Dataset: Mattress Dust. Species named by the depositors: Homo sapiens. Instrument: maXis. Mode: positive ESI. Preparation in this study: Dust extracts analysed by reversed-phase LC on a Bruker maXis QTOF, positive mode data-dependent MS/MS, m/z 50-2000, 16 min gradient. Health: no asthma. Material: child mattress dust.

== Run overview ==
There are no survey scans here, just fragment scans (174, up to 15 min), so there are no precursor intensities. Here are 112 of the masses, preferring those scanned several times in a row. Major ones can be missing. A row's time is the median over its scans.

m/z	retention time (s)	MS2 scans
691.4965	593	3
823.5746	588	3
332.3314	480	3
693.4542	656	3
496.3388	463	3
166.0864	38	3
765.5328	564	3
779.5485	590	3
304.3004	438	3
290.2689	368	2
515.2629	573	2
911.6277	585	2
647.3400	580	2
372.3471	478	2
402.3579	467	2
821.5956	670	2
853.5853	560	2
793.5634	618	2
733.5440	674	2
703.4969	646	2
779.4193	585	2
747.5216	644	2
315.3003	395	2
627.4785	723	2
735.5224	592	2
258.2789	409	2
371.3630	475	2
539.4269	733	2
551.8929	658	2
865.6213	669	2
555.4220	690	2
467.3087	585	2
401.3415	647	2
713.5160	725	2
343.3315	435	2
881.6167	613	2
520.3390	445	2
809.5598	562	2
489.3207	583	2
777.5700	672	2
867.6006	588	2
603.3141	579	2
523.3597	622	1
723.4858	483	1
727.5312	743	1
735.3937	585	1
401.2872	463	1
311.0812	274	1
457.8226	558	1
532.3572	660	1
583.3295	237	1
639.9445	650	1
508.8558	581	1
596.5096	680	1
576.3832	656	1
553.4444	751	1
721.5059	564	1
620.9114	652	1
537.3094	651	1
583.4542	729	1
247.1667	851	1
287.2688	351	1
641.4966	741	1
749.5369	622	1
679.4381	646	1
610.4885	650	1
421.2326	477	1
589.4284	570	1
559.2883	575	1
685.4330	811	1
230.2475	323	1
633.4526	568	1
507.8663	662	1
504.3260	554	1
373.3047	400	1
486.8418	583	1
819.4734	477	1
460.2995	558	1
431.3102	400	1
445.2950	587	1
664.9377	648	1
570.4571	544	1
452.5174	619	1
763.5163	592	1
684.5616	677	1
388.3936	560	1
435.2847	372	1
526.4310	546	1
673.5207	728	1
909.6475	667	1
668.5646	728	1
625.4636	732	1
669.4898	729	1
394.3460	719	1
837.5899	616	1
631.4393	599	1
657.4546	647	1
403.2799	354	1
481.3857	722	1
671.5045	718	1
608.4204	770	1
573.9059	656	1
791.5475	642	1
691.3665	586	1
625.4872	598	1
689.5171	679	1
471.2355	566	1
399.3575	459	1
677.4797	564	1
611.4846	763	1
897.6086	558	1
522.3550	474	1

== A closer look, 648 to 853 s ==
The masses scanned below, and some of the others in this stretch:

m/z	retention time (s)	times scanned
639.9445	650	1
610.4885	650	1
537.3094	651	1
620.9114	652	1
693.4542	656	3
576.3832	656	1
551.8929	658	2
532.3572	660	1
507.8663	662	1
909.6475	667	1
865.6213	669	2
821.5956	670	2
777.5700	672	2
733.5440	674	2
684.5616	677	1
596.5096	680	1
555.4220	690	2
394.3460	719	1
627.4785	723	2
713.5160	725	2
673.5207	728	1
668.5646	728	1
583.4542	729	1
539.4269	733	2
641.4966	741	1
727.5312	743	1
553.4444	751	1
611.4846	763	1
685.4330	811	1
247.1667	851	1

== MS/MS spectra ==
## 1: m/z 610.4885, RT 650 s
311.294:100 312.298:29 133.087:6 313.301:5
Tentatively CCCCCCCCCCCCCCCCCC(=O)OCCOCCOCCOCCOCCOCCOCCO or a related isomer (C32H64O9, [M+NH4]+). Estimated probability 0.58.
Fragment ions:
- m/z 311.294 C20H39O2+

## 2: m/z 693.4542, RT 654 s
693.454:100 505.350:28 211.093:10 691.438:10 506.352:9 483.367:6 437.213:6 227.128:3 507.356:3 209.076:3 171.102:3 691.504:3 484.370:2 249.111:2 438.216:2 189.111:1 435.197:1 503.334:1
Ion formula probably C37H66NaO10+.
Fragment ions:
- m/z 693.454 precursor
- m/z 503.334 C28H48NaO6+
- m/z 437.213 C21H34NaO8+
- m/z 435.197 C21H32NaO8+
- m/z 211.093 C9H16NaO4+
- m/z 209.076 C9H14NaO4+
- m/z 189.111 C9H17O4+
- m/z 171.102 C9H15O3+

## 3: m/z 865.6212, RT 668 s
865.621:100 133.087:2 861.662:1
Ion formula probably C44H90NaO14+. This ion alone may not settle the call. Estimated probability 0.72.
Fragment ions:
- m/z 865.621 precursor
- m/z 133.087 C6H13O3+

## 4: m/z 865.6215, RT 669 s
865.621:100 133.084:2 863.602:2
Ion formula probably C44H90NaO14+. This ion alone may not settle the call.

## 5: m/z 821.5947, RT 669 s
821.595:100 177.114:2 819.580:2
Ion formula probably C42H86NaO13+. This scan alone may not settle the call. Estimated probability 0.71.
Fragment ions:
- m/z 821.595 precursor
- m/z 177.114 C8H17O4+
Candidates for C42H86O13 [M+Na]+, with the chance of each:
- 0.28 CCCCCCCCCCCCCCCCCCOCCOCCOCCOCCOCCOCCOCCOCCOCCOCCOCCOCCO
- 0.07 CCCCCCCCCCCCOCC(C)OCC(C)OCC(C)OCC(C)OCC(C)OCC(C)OCCOCCOCCOCCOCCOCCO
- 0.65 other

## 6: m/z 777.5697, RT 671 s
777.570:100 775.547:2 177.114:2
Ion formula probably C40H82NaO12+. This ion alone may not settle the call.

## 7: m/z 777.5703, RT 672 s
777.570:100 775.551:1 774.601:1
Ion formula C40H82NaO12+; adduct and structure open. This ion alone may not settle the call.

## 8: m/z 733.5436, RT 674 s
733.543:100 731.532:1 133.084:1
Ion formula probably C38H78NaO11+. This scan alone may not settle the call.

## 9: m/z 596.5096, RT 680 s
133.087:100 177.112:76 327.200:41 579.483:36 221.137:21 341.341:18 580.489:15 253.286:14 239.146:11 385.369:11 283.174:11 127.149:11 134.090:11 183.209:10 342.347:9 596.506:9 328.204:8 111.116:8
Tentatively CCCCCCCCCCCCCCCCCCOCCOCCOCCOCCOCCOCCOCCO or a related isomer (C32H66O8, [M+NH4]+). Estimated probability 0.52.
Fragment ions:
- m/z 596.506 precursor
- m/z 579.483 C32H67O8+ loss of NH3
- m/z 327.200 C14H31O8+
- m/z 283.174 C12H27O7+
- m/z 253.286 C18H37+
- m/z 239.146 C10H23O6+
- m/z 183.209 C13H27+
- m/z 127.149 C9H19+
- m/z 111.116 C8H15+

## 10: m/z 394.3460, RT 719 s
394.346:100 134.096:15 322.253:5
[M+H]+ of C28H43N; best candidate, uncertain: DODPA, CC(C)(C)CC(C)(C)c1ccc(Nc2ccc(C(C)(C)CC(C)(C)C)cc2)cc1. Estimated probability 0.57.
Fragment ions:
- m/z 394.346 precursor
- m/z 322.253 C23H32N+ loss of C5H12
- m/z 134.096 C9H12N+
Candidates for C28H43N [M+H]+, with the chance of each:
- 0.57 DODPA, CC(C)(C)CC(C)(C)c1ccc(Nc2ccc(C(C)(C)CC(C)(C)C)cc2)cc1
- 0.06 CCCCCC(C)(C)c1ccc(Nc2ccc(C(C)(C)CCCCC)cc2)cc1
- 0.37 other

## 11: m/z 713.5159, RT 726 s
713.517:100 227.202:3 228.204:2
Ion formula probably C38H74NaO10+. This ion alone may not settle the call. Estimated probability 0.72.
Fragment ions:
- m/z 713.517 precursor
- m/z 227.202 C14H27O2+

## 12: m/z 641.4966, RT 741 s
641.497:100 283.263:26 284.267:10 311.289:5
Ion formula probably C35H70NaO8+. This scan alone may not settle the call. Estimated probability 0.70.
Fragment ions:
- m/z 641.497 precursor
- m/z 283.263 C18H35O2+
Candidates for C35H70O8 [M+Na]+, with the chance of each:
- 0.29 CCCCCCCCCCCCCCCC(=O)OCCOCCOCCOCCOCCOCCOCCCCCCC
- 0.71 other

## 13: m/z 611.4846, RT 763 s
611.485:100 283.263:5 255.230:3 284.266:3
Ion formula probably C34H68NaO7+. Estimated probability 0.66.
Fragment ions:
- m/z 611.485 precursor
- m/z 283.263 C18H35O2+
- m/z 255.230 C16H31O2+
Candidates for C34H68O7 [M+Na]+, with the chance of each:
- 0.18 CCCCCCCCCCCCCCCC(=O)OCCOCCOCCOCCOCCOCCCCCCCC
- 0.12 CCCCCCCCCCCCCCCCCC(=O)OCCOCCOCCOCCOCCOCCCCCC
- 0.70 other

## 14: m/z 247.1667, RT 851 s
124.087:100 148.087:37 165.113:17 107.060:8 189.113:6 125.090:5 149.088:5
Ion formula probably C12H19N6+. Estimated probability 0.74.
Fragment ions:
- m/z 189.113 C10H13N4+ loss of C2H6N2
- m/z 165.113 C8H13N4+ loss of C4H6N2
- m/z 148.087 C8H10N3+ loss of C4H9N3
- m/z 124.087 C6H10N3+
- m/z 107.060 C6H7N2+

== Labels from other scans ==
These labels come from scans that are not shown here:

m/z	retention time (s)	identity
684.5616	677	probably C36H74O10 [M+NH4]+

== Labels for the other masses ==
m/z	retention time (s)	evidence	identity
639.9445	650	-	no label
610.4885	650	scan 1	tentatively CCCCCCCCCCCCCCCCCC(=O)OCCOCCOCCOCCOCCOCCOCCO or an isomer, C32H64O9 [M+NH4]+, usually a lab contaminant
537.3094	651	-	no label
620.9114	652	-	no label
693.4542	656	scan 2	tentatively C37H66NaO10+
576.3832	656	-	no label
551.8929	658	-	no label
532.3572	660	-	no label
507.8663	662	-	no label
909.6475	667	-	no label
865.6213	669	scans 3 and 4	tentatively C44H90NaO14+
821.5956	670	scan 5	tentatively C42H86NaO13+
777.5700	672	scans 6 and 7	tentatively C40H82NaO12+
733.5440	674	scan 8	tentatively C38H78NaO11+
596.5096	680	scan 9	tentatively CCCCCCCCCCCCCCCCCCOCCOCCOCCOCCOCCOCCOCCO or an isomer, C32H66O8 [M+NH4]+, usually a lab contaminant
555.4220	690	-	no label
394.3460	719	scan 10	tentatively DODPA, C28H43N [M+H]+, usually a lab contaminant
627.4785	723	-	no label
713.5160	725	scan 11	tentatively C38H74NaO10+
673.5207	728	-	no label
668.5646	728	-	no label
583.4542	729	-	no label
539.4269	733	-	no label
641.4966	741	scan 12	tentatively C35H70NaO8+
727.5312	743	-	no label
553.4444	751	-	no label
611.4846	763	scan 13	tentatively C34H68NaO7+
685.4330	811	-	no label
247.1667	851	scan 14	tentatively C12H19N6+